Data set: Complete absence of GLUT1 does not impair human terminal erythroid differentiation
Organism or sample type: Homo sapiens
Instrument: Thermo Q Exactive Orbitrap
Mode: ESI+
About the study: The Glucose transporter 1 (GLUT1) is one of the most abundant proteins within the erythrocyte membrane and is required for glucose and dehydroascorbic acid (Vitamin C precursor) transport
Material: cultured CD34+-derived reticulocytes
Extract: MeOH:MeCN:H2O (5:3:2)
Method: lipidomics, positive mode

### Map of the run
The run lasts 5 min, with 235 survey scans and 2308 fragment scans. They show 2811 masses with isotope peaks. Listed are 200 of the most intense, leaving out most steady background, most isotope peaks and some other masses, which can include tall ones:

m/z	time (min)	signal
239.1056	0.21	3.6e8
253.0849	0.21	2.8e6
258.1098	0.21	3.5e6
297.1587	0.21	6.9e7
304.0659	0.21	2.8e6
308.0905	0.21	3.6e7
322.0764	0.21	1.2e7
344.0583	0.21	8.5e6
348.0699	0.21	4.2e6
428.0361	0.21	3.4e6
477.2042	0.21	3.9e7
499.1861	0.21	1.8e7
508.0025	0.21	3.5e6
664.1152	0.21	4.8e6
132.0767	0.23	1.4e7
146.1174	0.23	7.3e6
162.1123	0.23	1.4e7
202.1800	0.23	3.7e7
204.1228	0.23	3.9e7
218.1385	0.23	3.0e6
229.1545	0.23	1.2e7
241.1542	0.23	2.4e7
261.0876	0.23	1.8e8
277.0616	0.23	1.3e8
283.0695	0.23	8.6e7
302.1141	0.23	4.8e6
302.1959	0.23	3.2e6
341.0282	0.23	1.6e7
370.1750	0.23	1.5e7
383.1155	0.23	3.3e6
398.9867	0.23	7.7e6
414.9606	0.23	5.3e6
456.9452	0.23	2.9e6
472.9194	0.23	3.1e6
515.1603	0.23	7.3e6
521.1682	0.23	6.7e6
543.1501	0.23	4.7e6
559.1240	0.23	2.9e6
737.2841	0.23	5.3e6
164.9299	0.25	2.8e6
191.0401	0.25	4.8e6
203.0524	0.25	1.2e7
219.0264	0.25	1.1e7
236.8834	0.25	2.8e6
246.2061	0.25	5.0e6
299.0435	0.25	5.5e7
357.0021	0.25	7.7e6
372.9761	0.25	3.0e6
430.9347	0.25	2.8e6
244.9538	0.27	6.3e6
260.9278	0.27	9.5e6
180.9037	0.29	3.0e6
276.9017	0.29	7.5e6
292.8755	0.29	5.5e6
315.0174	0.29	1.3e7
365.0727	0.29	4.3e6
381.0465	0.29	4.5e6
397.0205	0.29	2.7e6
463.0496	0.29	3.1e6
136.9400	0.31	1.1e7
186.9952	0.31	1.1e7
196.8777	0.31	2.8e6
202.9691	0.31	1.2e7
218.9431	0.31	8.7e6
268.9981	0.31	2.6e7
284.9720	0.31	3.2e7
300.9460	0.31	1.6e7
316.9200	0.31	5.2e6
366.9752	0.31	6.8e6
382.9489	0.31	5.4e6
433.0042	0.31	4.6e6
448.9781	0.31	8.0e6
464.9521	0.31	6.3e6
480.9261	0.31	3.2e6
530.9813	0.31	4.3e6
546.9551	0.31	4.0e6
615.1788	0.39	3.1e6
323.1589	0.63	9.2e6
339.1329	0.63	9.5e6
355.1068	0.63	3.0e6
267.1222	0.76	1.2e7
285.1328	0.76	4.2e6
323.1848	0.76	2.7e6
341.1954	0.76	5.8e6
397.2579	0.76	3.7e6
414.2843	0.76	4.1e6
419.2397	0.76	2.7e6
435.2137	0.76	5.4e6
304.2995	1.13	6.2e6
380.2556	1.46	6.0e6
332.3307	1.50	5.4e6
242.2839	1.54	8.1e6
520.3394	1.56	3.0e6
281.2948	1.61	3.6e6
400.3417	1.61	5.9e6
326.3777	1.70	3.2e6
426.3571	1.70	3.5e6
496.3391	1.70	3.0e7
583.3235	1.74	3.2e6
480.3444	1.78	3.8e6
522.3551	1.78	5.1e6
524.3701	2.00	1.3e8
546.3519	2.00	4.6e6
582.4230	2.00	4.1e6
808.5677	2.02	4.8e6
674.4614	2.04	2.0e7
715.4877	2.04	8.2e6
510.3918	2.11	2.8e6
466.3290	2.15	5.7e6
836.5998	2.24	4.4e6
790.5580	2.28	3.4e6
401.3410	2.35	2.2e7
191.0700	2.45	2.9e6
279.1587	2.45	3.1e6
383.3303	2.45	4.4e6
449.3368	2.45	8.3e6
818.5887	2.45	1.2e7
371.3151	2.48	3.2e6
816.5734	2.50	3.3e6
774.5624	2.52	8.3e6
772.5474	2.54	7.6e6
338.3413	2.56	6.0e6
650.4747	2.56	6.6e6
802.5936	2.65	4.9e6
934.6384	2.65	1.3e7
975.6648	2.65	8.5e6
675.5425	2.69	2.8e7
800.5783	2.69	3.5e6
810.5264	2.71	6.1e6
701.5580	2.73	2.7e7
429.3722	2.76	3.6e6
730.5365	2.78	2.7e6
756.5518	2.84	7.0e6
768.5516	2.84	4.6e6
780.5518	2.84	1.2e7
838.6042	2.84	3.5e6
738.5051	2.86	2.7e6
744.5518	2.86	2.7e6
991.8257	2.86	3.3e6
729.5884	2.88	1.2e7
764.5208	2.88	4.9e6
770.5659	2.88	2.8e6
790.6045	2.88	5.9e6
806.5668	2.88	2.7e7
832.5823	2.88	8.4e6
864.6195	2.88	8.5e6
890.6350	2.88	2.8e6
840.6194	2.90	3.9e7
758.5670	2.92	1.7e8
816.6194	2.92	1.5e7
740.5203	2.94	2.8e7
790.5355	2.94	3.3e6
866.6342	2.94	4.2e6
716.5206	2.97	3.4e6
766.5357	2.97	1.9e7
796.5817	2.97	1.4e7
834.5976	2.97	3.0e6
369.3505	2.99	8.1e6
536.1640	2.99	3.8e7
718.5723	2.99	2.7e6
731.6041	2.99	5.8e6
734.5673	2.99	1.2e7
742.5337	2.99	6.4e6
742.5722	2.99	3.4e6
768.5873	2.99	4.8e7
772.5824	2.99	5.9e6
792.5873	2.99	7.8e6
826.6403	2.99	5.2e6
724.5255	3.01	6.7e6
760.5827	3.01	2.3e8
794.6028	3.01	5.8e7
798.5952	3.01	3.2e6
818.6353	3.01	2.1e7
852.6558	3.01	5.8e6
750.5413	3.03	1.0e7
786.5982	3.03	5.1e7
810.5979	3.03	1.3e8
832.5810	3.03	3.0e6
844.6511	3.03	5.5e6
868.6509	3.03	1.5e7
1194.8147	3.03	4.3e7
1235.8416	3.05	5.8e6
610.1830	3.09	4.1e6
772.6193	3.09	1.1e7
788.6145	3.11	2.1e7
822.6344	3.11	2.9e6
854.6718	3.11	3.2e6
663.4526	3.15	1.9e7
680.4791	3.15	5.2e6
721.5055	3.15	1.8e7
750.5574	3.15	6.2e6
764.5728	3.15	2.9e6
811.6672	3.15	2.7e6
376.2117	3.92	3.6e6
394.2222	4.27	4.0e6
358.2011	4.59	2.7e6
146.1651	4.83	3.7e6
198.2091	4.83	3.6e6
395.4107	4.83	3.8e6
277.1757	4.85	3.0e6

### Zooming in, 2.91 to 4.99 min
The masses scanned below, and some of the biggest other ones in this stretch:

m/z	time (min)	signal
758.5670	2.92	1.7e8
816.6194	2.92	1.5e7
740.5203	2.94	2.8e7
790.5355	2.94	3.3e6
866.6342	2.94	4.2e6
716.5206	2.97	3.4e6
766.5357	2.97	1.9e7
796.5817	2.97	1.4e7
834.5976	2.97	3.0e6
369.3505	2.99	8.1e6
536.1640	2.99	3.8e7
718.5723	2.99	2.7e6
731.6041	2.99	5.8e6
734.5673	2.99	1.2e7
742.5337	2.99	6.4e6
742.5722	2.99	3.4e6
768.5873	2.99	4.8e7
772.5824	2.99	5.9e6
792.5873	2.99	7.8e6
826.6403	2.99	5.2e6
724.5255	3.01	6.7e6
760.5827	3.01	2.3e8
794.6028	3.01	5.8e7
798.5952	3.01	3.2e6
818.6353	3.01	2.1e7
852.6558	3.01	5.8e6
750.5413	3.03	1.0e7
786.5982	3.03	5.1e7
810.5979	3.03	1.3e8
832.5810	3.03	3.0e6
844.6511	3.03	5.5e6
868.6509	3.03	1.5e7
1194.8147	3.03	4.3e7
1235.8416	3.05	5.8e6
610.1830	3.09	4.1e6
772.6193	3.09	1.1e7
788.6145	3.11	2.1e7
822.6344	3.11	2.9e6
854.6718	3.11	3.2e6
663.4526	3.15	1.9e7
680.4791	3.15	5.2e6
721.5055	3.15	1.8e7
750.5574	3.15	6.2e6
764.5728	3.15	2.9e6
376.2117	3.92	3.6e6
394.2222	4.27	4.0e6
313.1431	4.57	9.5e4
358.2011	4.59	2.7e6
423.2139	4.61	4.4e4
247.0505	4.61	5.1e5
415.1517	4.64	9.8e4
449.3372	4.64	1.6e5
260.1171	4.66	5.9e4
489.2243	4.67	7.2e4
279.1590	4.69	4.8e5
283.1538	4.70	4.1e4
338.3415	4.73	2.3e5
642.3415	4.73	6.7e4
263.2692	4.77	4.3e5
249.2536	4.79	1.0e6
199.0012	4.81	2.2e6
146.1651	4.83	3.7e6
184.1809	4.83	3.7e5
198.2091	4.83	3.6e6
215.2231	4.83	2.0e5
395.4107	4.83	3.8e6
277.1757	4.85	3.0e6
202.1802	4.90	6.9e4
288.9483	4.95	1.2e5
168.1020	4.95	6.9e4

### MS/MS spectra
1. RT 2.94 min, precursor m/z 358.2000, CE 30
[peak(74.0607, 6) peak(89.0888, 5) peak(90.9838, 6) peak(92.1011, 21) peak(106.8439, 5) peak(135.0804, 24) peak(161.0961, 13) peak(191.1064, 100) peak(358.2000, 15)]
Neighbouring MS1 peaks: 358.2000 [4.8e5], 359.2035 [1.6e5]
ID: Likely Bisphenol A diglycidyl ether, CC(C)(c1ccc(OCC2CO2)cc1)c1ccc(OCC2CO2)cc1 (C21H24O4, [M+NH4]+). Likely class: Benzene and substituted derivatives.
Peak formulas, by exact mass:
  135.0804 C9H11O+
  161.0961 C11H13O+
  191.1064 C12H15O2+ (piece *C(C)(C)c1ccc(OCC2CO2)cc1)
  358.2000 C21H28NO4+ precursor
Candidates for C21H24O4 [M+NH4]+, with the chance of each:
  87% Bisphenol A diglycidyl ether, CC(C)(c1ccc(OCC2CO2)cc1)c1ccc(OCC2CO2)cc1
  13% other

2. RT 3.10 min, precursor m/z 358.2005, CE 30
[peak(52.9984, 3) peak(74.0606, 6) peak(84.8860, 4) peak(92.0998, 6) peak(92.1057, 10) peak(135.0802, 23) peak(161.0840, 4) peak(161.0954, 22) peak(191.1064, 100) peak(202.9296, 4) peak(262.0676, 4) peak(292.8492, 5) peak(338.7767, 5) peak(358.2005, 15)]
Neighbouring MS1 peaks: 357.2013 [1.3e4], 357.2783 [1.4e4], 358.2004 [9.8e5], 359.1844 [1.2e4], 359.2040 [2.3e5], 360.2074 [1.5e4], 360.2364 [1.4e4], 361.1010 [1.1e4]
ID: Likely Bisphenol A diglycidyl ether, CC(C)(c1ccc(OCC2CO2)cc1)c1ccc(OCC2CO2)cc1 (C21H24O4, [M+NH4]+). Likely class: Benzene and substituted derivatives. A better scan would help confirm this.
Peak formulas, by exact mass:
  135.0802 C9H11O+
  191.1064 C12H15O2+ (piece *C(C)(C)c1ccc(OCC2CO2)cc1)
  358.2005 C21H28NO4+ precursor
Candidates for C21H24O4 [M+NH4]+, with the chance of each:
  87% Bisphenol A diglycidyl ether, CC(C)(c1ccc(OCC2CO2)cc1)c1ccc(OCC2CO2)cc1
  13% other

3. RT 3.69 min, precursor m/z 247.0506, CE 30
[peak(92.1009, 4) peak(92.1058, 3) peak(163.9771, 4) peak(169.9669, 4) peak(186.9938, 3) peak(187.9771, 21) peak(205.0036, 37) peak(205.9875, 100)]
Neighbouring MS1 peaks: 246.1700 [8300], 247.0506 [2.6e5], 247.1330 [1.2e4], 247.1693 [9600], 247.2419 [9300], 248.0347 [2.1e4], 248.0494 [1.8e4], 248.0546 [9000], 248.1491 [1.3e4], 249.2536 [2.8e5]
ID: Likely inorganic or metal-containing ion.

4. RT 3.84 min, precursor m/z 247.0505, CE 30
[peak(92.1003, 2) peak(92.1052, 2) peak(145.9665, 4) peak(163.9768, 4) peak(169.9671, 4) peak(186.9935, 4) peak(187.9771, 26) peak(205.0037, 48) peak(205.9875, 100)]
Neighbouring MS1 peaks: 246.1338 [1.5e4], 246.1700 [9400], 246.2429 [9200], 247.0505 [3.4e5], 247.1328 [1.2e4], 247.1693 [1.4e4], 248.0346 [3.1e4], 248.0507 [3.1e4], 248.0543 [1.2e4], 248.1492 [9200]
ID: Likely inorganic or metal-containing ion.

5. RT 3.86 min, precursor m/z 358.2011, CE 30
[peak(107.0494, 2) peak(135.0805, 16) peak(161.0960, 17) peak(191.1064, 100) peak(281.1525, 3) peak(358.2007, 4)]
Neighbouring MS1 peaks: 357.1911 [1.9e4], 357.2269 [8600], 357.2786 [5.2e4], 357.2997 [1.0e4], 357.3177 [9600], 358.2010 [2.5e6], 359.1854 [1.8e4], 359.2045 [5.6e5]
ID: Likely Bisphenol A diglycidyl ether, CC(C)(c1ccc(OCC2CO2)cc1)c1ccc(OCC2CO2)cc1 (C21H24O4, [M+NH4]+). Likely class: Benzene and substituted derivatives.
Peak formulas, by exact mass:
  135.0805 C9H11O+
  161.0960 C11H13O+
  191.1064 C12H15O2+ (piece *C(C)(C)c1ccc(OCC2CO2)cc1)
  358.2007 C21H28NO4+ precursor
Candidates for C21H24O4 [M+NH4]+, with the chance of each:
  90% Bisphenol A diglycidyl ether, CC(C)(c1ccc(OCC2CO2)cc1)c1ccc(OCC2CO2)cc1
  10% other

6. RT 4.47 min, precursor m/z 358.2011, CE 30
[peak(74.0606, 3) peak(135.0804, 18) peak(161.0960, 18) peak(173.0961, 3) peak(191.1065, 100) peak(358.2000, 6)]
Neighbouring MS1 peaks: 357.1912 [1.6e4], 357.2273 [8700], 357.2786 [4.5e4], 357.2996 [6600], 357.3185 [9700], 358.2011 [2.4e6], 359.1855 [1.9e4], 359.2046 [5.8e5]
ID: Likely Bisphenol A diglycidyl ether, CC(C)(c1ccc(OCC2CO2)cc1)c1ccc(OCC2CO2)cc1 (C21H24O4, [M+NH4]+). Likely class: Benzene and substituted derivatives.
Peak formulas, by exact mass:
  135.0804 C9H11O+
  161.0960 C11H13O+
  191.1065 C12H15O2+ (piece *C(C)(C)c1ccc(OCC2CO2)cc1)
  358.2000 C21H28NO4+ precursor
Candidates for C21H24O4 [M+NH4]+, with the chance of each:
  90% Bisphenol A diglycidyl ether, CC(C)(c1ccc(OCC2CO2)cc1)c1ccc(OCC2CO2)cc1
  10% other

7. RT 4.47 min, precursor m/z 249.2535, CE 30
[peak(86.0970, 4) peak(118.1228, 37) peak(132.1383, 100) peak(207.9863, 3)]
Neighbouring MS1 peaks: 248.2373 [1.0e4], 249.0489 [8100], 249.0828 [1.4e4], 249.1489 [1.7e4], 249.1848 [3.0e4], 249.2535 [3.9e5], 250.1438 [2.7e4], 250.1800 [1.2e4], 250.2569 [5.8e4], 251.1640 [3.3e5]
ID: No formula scored well. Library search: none.

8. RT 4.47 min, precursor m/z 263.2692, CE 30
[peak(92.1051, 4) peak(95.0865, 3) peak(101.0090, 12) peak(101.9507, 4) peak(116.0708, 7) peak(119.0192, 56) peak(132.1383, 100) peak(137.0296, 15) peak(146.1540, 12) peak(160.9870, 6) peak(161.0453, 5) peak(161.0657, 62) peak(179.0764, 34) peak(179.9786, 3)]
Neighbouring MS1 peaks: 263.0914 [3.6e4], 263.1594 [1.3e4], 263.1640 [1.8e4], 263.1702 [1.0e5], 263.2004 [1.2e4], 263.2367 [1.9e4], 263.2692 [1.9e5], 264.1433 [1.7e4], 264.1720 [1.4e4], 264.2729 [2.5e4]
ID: Tentative composition C14H35N2O2+. Much of the strong signal is not assigned to this ion. The spectrum may be mixed.

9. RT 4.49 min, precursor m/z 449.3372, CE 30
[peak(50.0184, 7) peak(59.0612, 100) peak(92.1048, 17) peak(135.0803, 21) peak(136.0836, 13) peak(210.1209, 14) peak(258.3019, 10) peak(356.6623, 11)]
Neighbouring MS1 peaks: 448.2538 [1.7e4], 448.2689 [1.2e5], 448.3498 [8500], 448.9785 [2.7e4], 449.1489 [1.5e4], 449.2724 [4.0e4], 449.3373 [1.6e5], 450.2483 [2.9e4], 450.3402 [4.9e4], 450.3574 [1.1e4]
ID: Tentative composition C26H45N2O4+. A better scan would help confirm this.
Peak formulas, by exact mass:
  59.0612 C2H7N2+
  135.0803 C9H11O+

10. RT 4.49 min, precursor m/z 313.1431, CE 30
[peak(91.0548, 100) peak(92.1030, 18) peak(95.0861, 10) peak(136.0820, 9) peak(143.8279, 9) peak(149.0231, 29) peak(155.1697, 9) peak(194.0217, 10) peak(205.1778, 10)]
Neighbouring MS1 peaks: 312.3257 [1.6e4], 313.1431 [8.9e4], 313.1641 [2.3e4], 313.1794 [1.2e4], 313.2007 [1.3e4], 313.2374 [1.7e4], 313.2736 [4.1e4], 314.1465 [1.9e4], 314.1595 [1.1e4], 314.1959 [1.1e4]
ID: Tentatively Benzyl butyl phthalate, CCCCOC(=O)c1ccccc1C(=O)OCc1ccccc1 or a related isomer (C19H20O4, [M+H]+). Likely class: Benzene and substituted derivatives. A better scan would help confirm this. The spectrum may be mixed.
Peak formulas, by exact mass:
  91.0548 C7H7+
  95.0861 C7H11+
  149.0231 C8H5O3+

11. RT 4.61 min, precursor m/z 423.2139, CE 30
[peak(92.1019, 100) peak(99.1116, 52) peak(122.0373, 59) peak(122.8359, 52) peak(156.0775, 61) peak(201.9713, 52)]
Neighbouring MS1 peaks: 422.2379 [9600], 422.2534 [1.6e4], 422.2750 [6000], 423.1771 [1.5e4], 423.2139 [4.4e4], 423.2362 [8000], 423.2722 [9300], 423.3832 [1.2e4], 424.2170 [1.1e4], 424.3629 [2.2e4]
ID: Composition C24H32NaO5+; not identified further. This ion alone may not settle the call. Much of the strong signal is not assigned to this ion. The spectrum may be mixed.

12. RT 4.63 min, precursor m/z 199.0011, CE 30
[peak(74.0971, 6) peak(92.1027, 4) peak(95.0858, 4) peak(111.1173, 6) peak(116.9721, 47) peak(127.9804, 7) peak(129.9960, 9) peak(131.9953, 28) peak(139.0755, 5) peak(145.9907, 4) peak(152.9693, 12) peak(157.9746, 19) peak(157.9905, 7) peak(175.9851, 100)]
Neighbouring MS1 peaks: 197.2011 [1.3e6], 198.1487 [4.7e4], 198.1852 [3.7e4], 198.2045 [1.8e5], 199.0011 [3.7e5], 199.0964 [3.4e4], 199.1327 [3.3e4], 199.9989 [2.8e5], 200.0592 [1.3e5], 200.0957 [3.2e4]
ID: Likely inorganic or metal-containing ion.

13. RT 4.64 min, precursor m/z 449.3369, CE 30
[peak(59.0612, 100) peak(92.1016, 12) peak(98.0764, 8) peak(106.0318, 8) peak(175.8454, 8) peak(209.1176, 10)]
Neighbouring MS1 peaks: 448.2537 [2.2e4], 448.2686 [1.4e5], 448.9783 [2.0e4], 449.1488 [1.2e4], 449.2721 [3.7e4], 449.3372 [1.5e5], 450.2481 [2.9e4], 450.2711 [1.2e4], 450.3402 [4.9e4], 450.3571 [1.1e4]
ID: Tentative composition C26H45N2O4+.
Peak formulas, by exact mass:
  59.0612 C2H7N2+
  209.1176 C12H17O3+
Candidates for C26H41NO4 [M+NH4]+, with the chance of each:
  14% CC(CCC(=O)NCC(=O)O)C1CCC2C3CC=C4CC(O)CCC4(C)C3CCC12C
  86% other

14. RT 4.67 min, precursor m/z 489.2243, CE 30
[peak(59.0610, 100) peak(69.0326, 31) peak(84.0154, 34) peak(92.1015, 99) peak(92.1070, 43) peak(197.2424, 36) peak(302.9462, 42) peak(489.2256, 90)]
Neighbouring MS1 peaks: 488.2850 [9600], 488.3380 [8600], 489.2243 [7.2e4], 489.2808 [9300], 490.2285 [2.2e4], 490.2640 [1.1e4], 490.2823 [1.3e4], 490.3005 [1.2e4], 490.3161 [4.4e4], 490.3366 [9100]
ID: Composition C28H34NaO6+; not identified further. This ion alone may not settle the call. Much of the strong signal is not assigned to this ion.

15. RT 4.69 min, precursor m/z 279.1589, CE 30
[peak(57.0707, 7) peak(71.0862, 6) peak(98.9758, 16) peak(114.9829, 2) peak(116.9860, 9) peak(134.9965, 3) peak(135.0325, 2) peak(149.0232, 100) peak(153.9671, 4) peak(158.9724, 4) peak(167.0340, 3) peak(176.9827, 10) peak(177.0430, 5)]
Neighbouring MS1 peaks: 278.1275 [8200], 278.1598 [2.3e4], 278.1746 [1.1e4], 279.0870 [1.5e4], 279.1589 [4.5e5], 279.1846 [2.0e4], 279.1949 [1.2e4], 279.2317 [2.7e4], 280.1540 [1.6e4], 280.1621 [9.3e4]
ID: Tentatively MEHP, CCCCC(CC)COC(=O)c1ccccc1C(=O)O (C16H22O4, [M+H]+). Likely class: Benzene and substituted derivatives.
Peak formulas, by exact mass:
  57.0707 C4H9+
  71.0862 C5H11+
  149.0232 C8H5O3+
Candidates for C16H22O4 [M+H]+, with the chance of each:
  55% MEHP, CCCCC(CC)COC(=O)c1ccccc1C(=O)O
  8% Dibutyl phthalate, CCCCOC(=O)c1ccccc1C(=O)OCCCC
  6% Octyl hydrogen phthalate, CCCCCCCCOC(=O)c1ccccc1C(=O)O
  4% Diisobutyl phthalate, CC(C)COC(=O)c1ccccc1C(=O)OCC(C)C
  27% other

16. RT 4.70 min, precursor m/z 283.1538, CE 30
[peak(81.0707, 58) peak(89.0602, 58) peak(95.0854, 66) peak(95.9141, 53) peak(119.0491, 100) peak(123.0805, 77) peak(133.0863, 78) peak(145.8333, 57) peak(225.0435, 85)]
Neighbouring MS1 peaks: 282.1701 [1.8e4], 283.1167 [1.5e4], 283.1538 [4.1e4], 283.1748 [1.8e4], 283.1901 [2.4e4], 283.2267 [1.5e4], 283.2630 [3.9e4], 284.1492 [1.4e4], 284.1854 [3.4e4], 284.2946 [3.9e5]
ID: Tentative composition C15H23O5+. The spectrum may be mixed.
Peak formulas, by exact mass:
  81.0707 C6H9+
  89.0602 C4H9O2+
  95.0854 C7H11+
  119.0491 C8H7O+
  123.0805 C8H11O+
  133.0863 C6H13O3+

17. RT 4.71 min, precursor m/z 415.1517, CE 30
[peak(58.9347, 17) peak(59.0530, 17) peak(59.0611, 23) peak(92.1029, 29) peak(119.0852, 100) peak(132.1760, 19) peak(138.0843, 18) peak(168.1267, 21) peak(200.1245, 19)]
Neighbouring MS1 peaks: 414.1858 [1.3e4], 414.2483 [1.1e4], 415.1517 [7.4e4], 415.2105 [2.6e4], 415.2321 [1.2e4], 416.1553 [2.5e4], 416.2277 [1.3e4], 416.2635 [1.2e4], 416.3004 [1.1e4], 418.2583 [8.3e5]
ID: Composition C21H28KO6+; not identified further. This ion alone may not settle the call. Much of the strong signal is not assigned to this ion.

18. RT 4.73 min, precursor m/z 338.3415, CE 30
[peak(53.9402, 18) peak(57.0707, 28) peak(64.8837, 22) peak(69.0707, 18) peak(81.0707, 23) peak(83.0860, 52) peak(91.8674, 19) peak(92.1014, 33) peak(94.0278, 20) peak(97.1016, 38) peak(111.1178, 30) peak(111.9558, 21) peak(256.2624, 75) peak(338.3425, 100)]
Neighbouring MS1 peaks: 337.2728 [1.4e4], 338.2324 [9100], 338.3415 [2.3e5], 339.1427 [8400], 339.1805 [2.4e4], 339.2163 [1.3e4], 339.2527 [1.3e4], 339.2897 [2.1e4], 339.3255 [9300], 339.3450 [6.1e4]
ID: Composition C22H44NO+; not identified further. A better scan would help confirm this.

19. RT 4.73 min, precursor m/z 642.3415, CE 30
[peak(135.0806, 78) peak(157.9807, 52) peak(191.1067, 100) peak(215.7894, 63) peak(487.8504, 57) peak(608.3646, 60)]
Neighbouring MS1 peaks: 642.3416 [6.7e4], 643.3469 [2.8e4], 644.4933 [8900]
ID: Tentative composition C39H48NO7+. Much of the strong signal is not assigned to this ion.

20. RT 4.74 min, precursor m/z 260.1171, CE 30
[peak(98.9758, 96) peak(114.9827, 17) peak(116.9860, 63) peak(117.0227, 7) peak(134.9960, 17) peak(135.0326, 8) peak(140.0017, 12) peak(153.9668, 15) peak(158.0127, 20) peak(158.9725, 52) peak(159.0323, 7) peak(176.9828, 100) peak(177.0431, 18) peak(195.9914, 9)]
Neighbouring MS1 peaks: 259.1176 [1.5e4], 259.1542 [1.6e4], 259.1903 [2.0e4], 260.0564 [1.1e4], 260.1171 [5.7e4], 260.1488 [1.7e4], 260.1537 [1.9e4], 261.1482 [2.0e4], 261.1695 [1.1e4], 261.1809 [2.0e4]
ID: Probably not a sample metabolite as such: calcium adduct ion, CaC10H22NO4+. The spectrum may be mixed.

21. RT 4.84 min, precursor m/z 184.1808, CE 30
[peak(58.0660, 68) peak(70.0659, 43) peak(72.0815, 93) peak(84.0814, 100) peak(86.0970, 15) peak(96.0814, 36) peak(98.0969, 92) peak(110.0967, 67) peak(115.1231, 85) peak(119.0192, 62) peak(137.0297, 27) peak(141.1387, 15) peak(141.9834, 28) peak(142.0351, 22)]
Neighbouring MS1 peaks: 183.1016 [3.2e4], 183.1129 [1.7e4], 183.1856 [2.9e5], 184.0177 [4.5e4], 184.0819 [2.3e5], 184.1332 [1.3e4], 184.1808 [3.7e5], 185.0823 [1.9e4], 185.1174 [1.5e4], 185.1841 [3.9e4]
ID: Composition C10H22N3+; not identified further.
Peak formulas, by exact mass:
  58.0660 C3H8N+
  70.0659 C4H8N+
  72.0815 C4H10N+
  84.0814 C5H10N+
  86.0970 C5H12N+ (C5H10N2 lost)
  96.0814 C6H10N+ (C4H12N2 lost)
  98.0969 C6H12N+ (C4H10N2 lost)
  110.0967 C7H12N+ (C3H10N2 lost)
  115.1231 C6H15N2+ (C4H7N lost)
  141.1387 C8H17N2+ (C2H5N lost)

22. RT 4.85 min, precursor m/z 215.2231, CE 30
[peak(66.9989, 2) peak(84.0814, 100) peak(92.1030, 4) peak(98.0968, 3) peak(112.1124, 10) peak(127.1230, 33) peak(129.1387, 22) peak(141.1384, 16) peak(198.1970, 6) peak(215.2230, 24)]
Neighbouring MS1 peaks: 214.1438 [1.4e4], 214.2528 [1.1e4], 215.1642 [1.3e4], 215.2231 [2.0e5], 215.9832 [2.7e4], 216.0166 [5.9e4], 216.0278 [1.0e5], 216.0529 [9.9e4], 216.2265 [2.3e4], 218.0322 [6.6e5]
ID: C11H27N4+; most likely C11H26N4 as [M+H]+. No structure assigned. Likely class: Organonitrogen compounds.
Peak formulas, by exact mass:
  84.0814 C5H10N+
  112.1124 C7H14N+
  127.1230 C7H15N2+ (C4H12N2 lost)
  129.1387 C7H17N2+ (C4H10N2 lost)
  141.1384 C8H17N2+ (C3H10N2 lost)
  198.1970 C11H24N3+ (NH3 lost)
  215.2230 C11H27N4+ precursor
Candidates for C11H26N4 [M+H]+, with the chance of each:
  23% C=NCCCNCCCCNCCCN
  6% 1,4,8,12-tetrazacyclopentadecane, C1CNCCCNCCNCCCNC1
  4% 1,4,7,11-tetrazacyclopentadecane, C1CCNCCNCCNCCCNC1
  67% other

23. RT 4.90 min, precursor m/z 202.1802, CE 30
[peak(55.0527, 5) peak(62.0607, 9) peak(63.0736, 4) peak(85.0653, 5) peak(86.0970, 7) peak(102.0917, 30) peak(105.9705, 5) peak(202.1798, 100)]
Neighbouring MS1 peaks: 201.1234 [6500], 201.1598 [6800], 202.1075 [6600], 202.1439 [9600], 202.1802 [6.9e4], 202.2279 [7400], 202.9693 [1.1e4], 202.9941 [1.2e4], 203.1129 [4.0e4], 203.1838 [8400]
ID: Composition C11H24NO2+; not identified further.
Peak formulas, by exact mass:
  62.0607 C2H8NO+
  85.0653 C5H9O+
  86.0970 C5H12N+
  102.0917 C5H12NO+
  202.1798 C11H24NO2+ precursor

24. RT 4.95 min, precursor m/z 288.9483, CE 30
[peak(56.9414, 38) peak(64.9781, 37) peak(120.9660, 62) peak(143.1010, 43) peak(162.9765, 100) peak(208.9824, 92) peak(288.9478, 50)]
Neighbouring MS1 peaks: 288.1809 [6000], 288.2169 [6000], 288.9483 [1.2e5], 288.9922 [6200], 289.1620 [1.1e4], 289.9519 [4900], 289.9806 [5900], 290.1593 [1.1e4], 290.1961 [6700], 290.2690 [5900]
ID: C3H8NaO10P2+; most likely C3H8O10P2 as [M+Na]+. No structure assigned.
Peak formulas, by exact mass:
  162.9765 C2H5NaO5P+
  208.9824 C3H7NaO7P+ (HPO3 lost)
  288.9478 C3H8NaO10P2+ precursor
Candidates for C3H8O10P2 [M+Na]+, with the chance of each:
  26% 2,3-Bisphosphoglyceric acid, O=C(O)C(COP(=O)(O)O)OP(=O)(O)O
  22% 1,3-Bisphosphoglyceric acid, O=C(OP(=O)(O)O)C(O)COP(=O)(O)O
  12% O=C(O)C(O)COP(=O)(O)OP(=O)(O)O
  4% phosphono 3-hydroxy-2-phosphonooxypropanoate, O=C(OP(=O)(O)O)C(CO)OP(=O)(O)O
  36% other

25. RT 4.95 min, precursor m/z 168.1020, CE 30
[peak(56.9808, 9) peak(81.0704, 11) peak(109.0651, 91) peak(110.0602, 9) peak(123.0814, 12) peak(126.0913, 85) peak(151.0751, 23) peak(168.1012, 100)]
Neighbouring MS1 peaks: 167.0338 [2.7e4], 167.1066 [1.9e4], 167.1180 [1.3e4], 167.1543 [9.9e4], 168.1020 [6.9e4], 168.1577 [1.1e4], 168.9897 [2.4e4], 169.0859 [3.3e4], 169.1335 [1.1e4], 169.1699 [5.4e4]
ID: C9H14NO2+; most likely C9H13NO2 as [M+H]+. No structure assigned.
Peak formulas, by exact mass:
  81.0704 C6H9+ (C3H5NO2 lost)
  109.0651 C7H9O+ (C2H5NO lost)
  110.0602 C6H8NO+ (C3H6O lost)
  123.0814 C8H11O+ (CH3NO lost)
  126.0913 C7H12NO+ (C2H2O lost)
  151.0751 C9H11O2+ (NH3 lost)
  168.1012 C9H14NO2+ precursor
Candidates, with the chance of each:
  34% Azaspirodecanedione, O=C1CC2(CCCC2)CC(=O)N1 as [M+H]+
  12% p-Tolyl acetate, CC(=O)Oc1ccc(C)cc1 as [M+NH4]+
  4% o-Tolyl acetate, CC(=O)Oc1ccccc1C as [M+NH4]+
  50% other

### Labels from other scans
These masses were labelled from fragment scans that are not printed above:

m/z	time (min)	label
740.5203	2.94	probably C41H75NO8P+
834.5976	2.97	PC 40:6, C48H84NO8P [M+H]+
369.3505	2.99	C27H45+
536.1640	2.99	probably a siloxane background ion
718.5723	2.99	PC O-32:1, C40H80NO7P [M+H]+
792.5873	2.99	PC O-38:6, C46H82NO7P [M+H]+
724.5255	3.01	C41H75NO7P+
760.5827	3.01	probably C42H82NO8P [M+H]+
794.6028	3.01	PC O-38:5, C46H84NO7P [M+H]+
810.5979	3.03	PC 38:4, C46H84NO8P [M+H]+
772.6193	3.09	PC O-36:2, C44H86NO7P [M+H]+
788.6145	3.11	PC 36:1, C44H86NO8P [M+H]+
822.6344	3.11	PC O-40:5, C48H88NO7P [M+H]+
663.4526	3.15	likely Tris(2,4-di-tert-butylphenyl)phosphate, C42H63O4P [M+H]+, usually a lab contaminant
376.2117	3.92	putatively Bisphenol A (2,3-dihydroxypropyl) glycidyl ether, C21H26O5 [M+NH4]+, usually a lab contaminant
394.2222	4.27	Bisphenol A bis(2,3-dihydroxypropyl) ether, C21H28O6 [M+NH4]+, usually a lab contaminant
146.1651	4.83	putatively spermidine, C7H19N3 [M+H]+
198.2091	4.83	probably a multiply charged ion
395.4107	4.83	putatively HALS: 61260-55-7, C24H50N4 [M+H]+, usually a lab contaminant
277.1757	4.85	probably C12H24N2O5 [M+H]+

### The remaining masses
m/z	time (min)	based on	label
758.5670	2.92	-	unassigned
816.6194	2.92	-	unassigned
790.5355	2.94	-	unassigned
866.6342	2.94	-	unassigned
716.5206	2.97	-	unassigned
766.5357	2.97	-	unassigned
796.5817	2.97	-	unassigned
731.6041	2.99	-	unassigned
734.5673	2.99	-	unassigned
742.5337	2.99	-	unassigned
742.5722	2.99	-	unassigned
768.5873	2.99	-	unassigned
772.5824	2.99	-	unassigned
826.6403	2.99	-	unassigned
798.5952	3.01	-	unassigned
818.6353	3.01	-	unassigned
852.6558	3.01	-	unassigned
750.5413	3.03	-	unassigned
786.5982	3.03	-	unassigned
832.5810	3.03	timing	probably [M+Na]+ of the molecule that gives 810.5979 (PC 38:4)
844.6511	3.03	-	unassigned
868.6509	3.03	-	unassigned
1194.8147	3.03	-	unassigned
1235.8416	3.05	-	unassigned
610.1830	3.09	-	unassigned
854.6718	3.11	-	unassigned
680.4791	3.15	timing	probably [M+NH4]+ of the molecule that gives 663.4526 (likely Tris(2,4-di-tert-butylphenyl)phosphate), usually a lab contaminant
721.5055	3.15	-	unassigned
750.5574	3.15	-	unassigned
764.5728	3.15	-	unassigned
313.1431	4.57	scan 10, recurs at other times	tentatively Benzyl butyl phthalate or an isomer, C19H20O4 [M+H]+ (the spectrum may be mixed), usually a lab contaminant (perhaps background, or a peak's tail)
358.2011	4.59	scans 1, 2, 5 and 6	likely Bisphenol A diglycidyl ether, C21H24O4 [M+NH4]+, usually a lab contaminant
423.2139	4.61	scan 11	probably C24H32NaO5+ (the spectrum may be mixed)
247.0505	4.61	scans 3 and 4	probably an inorganic or metal-containing ion
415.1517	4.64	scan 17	probably C21H28KO6+ (the spectrum may be mixed)
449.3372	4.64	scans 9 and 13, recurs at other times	tentatively C26H45N2O4+ (perhaps background, or a peak's tail)
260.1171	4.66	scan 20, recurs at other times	probably a calcium adduct ion (perhaps background, or a peak's tail)
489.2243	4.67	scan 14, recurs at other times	probably C28H34NaO6+ (the spectrum may be mixed) (perhaps background, or a peak's tail)
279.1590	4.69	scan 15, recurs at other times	tentatively MEHP, C16H22O4 [M+H]+, usually a lab contaminant (perhaps background, or a peak's tail)
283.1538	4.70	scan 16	tentatively C15H23O5+ (the spectrum may be mixed)
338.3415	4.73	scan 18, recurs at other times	probably C22H44NO+ (perhaps background, or a peak's tail)
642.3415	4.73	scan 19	tentatively C39H48NO7+ (the spectrum may be mixed)
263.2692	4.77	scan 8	tentatively C14H35N2O2+ (the spectrum may be mixed)
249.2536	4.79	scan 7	unassigned
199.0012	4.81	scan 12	probably an inorganic or metal-containing ion
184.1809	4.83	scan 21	C10H22N3+
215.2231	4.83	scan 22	probably C11H26N4 [M+H]+
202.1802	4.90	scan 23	C11H24NO2+
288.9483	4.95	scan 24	probably C3H8O10P2 [M+Na]+
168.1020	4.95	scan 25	probably C9H13NO2 [M+H]+

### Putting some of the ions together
- At 3.03 min, 2 masses probably come from one molecule, PC 38:4 (C46H84NO8P): 810.5979 [M+H]+ and 832.5810 [M+Na]+.
- At 3.15 min, 2 masses probably come from one molecule, likely Tris(2,4-di-tert-butylphenyl)phosphate (C42H63O4P), usually a lab contaminant: 663.4526 [M+H]+ and 680.4791 [M+NH4]+.